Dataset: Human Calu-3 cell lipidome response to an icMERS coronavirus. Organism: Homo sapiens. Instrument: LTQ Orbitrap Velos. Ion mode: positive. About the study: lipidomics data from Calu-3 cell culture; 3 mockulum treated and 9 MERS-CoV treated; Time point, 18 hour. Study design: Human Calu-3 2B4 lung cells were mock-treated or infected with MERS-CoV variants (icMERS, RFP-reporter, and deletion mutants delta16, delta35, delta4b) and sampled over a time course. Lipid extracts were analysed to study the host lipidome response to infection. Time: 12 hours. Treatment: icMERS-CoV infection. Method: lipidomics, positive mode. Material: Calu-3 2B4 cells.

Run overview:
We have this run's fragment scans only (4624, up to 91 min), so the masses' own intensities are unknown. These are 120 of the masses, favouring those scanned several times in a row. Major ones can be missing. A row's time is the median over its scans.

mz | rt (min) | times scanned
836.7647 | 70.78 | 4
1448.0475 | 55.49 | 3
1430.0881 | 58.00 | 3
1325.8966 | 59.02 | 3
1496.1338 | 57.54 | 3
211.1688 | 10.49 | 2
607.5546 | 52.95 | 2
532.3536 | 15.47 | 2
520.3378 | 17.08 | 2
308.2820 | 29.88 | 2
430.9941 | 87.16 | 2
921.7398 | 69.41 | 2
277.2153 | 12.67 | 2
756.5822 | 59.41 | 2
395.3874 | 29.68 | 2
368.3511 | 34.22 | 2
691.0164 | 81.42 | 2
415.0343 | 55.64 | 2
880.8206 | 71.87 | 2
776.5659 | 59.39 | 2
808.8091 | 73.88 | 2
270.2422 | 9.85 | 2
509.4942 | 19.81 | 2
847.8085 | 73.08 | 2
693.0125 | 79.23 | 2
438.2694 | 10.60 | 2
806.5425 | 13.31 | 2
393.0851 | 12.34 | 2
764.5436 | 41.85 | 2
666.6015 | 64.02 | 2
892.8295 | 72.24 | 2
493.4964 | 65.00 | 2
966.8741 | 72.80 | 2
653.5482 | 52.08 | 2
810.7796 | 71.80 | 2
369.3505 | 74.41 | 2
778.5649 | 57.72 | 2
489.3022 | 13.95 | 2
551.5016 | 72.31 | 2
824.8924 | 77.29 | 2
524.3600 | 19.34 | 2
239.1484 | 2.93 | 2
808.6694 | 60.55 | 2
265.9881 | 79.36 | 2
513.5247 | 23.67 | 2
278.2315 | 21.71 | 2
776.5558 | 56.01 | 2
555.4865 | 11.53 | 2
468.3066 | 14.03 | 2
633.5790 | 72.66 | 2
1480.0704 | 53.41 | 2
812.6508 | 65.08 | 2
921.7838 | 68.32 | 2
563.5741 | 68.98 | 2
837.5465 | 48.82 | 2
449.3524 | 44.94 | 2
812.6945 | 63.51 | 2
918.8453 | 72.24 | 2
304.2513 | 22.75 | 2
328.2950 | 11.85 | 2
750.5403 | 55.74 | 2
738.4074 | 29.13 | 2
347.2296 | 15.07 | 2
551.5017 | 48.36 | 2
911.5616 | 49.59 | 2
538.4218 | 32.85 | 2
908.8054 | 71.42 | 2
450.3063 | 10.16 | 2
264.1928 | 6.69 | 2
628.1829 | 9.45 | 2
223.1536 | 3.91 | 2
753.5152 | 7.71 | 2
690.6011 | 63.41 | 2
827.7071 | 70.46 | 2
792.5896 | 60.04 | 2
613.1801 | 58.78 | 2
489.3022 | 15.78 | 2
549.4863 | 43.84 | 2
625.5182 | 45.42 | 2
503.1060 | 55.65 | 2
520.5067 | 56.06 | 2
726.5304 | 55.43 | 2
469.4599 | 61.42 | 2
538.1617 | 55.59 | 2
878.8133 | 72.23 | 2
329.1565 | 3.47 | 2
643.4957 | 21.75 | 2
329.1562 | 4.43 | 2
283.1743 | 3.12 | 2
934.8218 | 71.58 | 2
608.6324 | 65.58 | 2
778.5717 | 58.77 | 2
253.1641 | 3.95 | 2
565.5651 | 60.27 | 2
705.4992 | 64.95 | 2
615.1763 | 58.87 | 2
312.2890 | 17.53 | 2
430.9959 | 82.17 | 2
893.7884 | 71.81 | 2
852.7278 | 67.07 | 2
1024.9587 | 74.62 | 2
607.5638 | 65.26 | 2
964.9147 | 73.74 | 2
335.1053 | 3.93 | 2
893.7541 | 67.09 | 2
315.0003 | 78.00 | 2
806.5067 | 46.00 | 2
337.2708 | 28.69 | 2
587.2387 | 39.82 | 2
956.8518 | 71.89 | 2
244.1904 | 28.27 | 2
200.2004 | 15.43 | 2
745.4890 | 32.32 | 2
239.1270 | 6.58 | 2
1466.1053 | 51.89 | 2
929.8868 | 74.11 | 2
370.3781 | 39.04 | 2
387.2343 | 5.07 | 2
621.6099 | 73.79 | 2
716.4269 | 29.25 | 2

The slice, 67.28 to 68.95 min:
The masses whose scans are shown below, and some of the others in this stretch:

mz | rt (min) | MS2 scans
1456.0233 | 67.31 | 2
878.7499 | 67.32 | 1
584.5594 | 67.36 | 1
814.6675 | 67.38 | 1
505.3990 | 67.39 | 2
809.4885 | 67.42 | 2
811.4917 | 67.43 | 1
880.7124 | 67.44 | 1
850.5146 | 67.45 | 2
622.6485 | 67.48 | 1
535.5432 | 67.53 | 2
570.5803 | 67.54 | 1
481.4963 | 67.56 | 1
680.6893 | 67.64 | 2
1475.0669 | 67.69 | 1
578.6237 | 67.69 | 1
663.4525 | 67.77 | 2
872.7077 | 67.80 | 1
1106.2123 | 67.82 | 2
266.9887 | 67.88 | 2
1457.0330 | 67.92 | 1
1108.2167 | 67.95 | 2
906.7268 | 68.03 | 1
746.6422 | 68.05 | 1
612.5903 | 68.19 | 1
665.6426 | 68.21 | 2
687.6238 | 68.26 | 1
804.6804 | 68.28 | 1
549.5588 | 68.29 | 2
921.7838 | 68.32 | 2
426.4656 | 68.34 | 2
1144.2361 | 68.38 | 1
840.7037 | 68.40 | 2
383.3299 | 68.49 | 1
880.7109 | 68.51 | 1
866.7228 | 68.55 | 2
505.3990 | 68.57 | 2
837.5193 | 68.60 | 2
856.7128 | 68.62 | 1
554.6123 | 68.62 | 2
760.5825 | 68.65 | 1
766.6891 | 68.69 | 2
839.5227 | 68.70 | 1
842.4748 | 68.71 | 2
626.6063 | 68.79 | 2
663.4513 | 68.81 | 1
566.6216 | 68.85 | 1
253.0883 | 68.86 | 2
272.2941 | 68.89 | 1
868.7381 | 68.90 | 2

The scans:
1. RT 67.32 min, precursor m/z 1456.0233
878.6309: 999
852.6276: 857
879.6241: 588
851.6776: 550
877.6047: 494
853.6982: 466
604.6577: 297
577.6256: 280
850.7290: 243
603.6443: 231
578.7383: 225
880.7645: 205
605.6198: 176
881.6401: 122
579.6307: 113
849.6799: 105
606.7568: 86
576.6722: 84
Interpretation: Best ion formula, uncertain: C81H149O17P2+. This ion alone may not settle the call. Much of the strong signal is not assigned to this ion.

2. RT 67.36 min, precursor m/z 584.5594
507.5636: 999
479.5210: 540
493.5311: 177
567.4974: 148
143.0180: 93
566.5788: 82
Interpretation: Best ion formula, uncertain: C36H74NO4+. A better scan would help confirm this. Much of the strong signal is not assigned to this ion.

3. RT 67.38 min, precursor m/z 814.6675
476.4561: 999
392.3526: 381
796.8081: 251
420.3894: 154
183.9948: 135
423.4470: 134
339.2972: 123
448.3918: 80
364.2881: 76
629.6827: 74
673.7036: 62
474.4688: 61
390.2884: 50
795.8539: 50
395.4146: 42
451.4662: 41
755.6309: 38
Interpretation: Composition C47H93NO7P+; not identified further. A better scan would help confirm this.

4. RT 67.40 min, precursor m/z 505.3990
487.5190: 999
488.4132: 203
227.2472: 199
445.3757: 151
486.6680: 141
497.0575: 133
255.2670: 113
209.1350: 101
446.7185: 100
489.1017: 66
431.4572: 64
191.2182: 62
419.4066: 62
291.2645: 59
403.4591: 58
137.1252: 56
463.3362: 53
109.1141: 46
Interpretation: Best ion formula, uncertain: C30H53N2O4+. A better scan would help confirm this.

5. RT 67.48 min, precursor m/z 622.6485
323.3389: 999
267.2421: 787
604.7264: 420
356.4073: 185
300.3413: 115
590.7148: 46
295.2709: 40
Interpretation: Best ion formula, uncertain: C41H84NO2+. A better scan would help confirm this. Much of the strong signal is not assigned to this ion.

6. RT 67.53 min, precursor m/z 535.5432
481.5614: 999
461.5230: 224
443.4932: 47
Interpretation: Reads as inorganic or metal-containing ion. Estimated probability 0.80.

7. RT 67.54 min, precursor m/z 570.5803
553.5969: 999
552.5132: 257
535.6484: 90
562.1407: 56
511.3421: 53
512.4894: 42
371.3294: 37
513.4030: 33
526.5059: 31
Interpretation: Best ion formula, uncertain: C36H76NO3+. A better scan would help confirm this. Much of the strong signal is not assigned to this ion.

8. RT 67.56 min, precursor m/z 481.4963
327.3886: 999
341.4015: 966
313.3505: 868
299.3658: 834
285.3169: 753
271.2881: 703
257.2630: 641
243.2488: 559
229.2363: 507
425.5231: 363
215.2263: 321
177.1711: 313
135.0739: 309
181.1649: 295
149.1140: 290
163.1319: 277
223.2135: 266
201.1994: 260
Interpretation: Best ion formula, uncertain: C32H65O2+. A better scan would help confirm this.

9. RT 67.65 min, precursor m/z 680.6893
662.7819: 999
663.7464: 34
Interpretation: Composition C44H90NO3+; not identified further. A better scan would help confirm this. Much of the strong signal is not assigned to this ion.

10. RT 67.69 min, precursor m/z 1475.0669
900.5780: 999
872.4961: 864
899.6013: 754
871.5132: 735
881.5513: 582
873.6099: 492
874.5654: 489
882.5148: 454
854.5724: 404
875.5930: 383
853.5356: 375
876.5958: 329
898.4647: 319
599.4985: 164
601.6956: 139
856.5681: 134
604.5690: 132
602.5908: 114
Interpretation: Best ion formula, uncertain: C81H154NO17P2+. A better scan would help confirm this. Much of the strong signal is not assigned to this ion.

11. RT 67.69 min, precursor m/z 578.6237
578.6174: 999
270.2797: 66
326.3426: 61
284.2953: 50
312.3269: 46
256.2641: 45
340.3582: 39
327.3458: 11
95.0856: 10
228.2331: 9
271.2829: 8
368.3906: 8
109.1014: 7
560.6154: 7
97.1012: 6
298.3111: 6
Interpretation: Mass differences fit H2O to 560.6154. Candidate ion formulas, none certain: C39H80NO+ 0.62. Top candidate: [M+H]+ of C39H79NO. Assuming C39H80NO+: fragments: 560.6154 C39H78N+, 368.3906 C24H50NO+, 340.3582 C22H46NO+, 326.3426 C21H44NO+, 312.3269 C20H42NO+, 298.3111 C19H40NO+, 284.2953 C18H38NO+, 270.2797 C17H36NO+, 256.2641 C16H34NO+, 228.2331 C14H30NO+, 109.1014 C8H13+, 97.1012 C7H13+, 95.0856 C7H11+.

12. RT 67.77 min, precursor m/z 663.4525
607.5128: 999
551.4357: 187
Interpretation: Composition C42H64O4P+; not identified further. A better scan would help confirm this. Much of the strong signal is not assigned to this ion.

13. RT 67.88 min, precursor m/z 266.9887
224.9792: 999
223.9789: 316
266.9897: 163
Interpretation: Reads as inorganic or metal-containing ion. Estimated probability 0.80.

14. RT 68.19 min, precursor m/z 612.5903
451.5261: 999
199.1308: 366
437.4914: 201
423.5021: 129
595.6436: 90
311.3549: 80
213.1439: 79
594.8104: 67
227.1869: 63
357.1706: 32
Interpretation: Likely formula C38H74O4 ([M+NH4]+, ion C38H78NO4+). Estimated probability 0.76.
Assigned peaks:
  451.5261 = C32H67+ (loss of C6H11NO4)

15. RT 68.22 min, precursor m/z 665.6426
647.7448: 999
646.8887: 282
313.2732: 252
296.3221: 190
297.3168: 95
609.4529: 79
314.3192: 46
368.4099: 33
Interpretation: Best ion formula, uncertain: C43H85O4+. A better scan would help confirm this. Much of the strong signal is not assigned to this ion.

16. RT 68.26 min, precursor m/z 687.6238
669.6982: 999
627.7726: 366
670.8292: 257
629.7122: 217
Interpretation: Reads as inorganic or metal-containing ion. Estimated probability 0.65.

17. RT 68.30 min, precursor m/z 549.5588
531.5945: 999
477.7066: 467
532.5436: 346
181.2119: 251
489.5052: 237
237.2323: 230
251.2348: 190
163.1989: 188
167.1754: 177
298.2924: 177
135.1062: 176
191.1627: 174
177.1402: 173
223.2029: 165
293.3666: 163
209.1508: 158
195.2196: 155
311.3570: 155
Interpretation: Best ion formula, uncertain: C37H73O2+. A better scan would help confirm this.

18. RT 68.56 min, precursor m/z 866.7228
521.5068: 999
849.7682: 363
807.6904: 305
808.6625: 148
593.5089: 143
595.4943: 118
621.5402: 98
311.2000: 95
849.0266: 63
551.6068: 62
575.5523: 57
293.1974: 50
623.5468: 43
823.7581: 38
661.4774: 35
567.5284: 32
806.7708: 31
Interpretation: Best ion formula, uncertain: C55H96NO6+.
Assigned peaks:
  293.1974 = C14H29O6+
  311.2000 = C21H27O2+
  521.5068 = C38H65+
  595.4943 = C36H67O6+
  807.6904 = C53H91O5+ (loss of C2H5NO)

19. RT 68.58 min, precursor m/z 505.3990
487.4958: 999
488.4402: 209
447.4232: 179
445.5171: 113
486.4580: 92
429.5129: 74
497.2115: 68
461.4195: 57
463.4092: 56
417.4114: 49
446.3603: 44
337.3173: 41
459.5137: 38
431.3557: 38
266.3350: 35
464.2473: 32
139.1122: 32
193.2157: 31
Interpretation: Best ion formula, uncertain: C30H53N2O4+. A better scan would help confirm this.

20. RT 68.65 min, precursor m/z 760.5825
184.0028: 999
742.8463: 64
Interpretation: Composition C42H83NO8P+; not identified further.

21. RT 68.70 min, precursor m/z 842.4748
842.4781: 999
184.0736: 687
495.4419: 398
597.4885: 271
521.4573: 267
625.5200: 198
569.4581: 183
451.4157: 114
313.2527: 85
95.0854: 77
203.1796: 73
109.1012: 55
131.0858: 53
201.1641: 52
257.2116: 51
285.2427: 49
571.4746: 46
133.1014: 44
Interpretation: Small ions: 133.1014 C10H13+, 131.0858 C10H11+, 109.1012 C8H13+, 95.0854 C7H11+.

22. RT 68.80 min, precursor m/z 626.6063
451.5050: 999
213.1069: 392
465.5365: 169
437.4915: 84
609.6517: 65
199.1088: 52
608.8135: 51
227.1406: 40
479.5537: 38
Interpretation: Best ion formula, uncertain: C39H80NO4+. A better scan would help confirm this.

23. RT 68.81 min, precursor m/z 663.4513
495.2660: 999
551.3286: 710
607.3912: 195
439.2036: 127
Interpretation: [M+H]+ of C42H63O4P; probably Tris(2,4-di-tert-butylphenyl)phosphate, CC(C)(C)c1ccc(OP(=O)(Oc2ccc(C(C)(C)C)cc2C(C)(C)C)Oc2ccc(C(C)(C)C)cc2C(C)(C)C)c(C(C)(C)C)c1 or a near isomer. Estimated probability 0.75. Likely class: Organic phosphoric acids and derivatives.
Possible structures for C42H63O4P [M+H]+ (probability):
  Tris(2,4-di-tert-butylphenyl)phosphate, CC(C)(C)c1ccc(OP(=O)(Oc2ccc(C(C)(C)C)cc2C(C)(C)C)Oc2ccc(C(C)(C)C)cc2C(C)(C)C)c(C(C)(C)C)c1, p=40%
  tris(3,5-ditert-butylphenyl) phosphate, CC(C)(C)c1cc(OP(=O)(Oc2cc(C(C)(C)C)cc(C(C)(C)C)c2)Oc2cc(C(C)(C)C)cc(C(C)(C)C)c2)cc(C(C)(C)C)c1, p=4%
  not listed, p=56%
Assigned peaks:
  439.2036 = C26H32O4P+
  495.2660 = C30H40O4P+ (loss of C12H24)
  551.3286 = C34H48O4P+ (loss of C8H16)
  607.3912 = C38H56O4P+ (loss of C4H8)

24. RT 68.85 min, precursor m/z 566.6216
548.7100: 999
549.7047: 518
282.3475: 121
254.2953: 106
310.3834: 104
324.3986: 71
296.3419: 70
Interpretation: Composition C38H80NO+; not identified further. A better scan would help confirm this.

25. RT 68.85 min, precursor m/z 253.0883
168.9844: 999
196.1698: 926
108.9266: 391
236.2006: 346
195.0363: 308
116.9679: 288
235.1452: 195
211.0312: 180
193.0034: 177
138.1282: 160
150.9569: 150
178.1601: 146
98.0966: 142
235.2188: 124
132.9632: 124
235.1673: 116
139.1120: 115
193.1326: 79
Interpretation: Small ions: 139.1120 C9H15O+.

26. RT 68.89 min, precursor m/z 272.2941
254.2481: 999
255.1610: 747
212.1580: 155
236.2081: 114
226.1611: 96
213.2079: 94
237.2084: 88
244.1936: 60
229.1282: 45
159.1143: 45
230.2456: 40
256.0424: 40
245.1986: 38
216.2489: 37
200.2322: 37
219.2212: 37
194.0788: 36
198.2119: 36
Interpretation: Composition C17H38NO+; not identified further. A better scan would help confirm this. Much of the strong signal is not assigned to this ion.

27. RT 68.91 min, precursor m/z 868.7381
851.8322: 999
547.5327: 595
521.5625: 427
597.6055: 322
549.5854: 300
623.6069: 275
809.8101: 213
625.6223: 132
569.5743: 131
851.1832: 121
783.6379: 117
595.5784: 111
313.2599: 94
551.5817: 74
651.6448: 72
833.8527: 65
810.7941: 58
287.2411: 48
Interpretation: Best ion formula, uncertain: C55H98NO6+. A better scan would help confirm this.

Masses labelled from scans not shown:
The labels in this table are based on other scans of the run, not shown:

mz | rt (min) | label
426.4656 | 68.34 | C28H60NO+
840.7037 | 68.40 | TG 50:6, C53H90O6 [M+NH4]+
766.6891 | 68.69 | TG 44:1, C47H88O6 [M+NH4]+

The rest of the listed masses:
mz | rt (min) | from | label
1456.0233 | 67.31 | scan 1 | tentatively C81H149O17P2+ (the spectrum may be mixed)
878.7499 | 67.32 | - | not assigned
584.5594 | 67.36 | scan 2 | tentatively C36H74NO4+ (the spectrum may be mixed)
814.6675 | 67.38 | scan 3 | probably C47H93NO7P+
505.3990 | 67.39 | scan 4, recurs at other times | tentatively C30H53N2O4+ (perhaps background, or a peak's tail)
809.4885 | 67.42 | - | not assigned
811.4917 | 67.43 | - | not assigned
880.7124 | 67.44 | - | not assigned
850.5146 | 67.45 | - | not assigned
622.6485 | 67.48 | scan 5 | tentatively C41H84NO2+ (the spectrum may be mixed)
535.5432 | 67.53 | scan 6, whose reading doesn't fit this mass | not assigned
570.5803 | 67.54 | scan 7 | tentatively C36H76NO3+ (the spectrum may be mixed)
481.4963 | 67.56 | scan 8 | tentatively C32H65O2+
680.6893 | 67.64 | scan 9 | probably C44H90NO3+ (the spectrum may be mixed)
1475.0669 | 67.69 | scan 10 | tentatively C81H154NO17P2+ (the spectrum may be mixed)
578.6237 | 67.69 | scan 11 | not assigned
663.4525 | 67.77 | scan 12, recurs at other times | probably C42H64O4P+ (the spectrum may be mixed) (perhaps background, or a peak's tail)
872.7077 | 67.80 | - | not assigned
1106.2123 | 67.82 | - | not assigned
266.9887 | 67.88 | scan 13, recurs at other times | probably an inorganic or metal-containing ion (perhaps background, or a peak's tail)
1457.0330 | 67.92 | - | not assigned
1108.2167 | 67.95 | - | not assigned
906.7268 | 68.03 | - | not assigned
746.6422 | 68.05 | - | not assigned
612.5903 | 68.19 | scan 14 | probably C38H74O4 [M+NH4]+
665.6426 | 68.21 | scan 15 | tentatively C43H85O4+ (the spectrum may be mixed)
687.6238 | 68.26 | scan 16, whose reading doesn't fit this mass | not assigned
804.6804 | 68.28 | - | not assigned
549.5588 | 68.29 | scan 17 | tentatively C37H73O2+
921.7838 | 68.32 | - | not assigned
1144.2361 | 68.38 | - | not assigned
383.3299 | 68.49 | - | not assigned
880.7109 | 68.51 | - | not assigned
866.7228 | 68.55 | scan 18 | tentatively C55H96NO6+
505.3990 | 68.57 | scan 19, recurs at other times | tentatively C30H53N2O4+ (perhaps background, or a peak's tail)
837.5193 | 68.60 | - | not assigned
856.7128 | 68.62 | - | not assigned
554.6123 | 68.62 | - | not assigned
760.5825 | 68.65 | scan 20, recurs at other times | probably C42H83NO8P+ (perhaps background, or a peak's tail)
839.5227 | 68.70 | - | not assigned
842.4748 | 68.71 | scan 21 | not assigned
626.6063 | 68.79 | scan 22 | tentatively C39H80NO4+
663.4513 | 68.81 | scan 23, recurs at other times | likely Tris(2,4-di-tert-butylphenyl)phosphate or an isomer, C42H63O4P [M+H]+, usually a lab contaminant (perhaps background, or a peak's tail)
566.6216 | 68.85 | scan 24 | probably C38H80NO+
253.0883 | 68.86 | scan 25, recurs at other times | not assigned (perhaps background, or a peak's tail)
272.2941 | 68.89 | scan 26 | probably C17H38NO+ (the spectrum may be mixed)
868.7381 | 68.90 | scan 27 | tentatively C55H98NO6+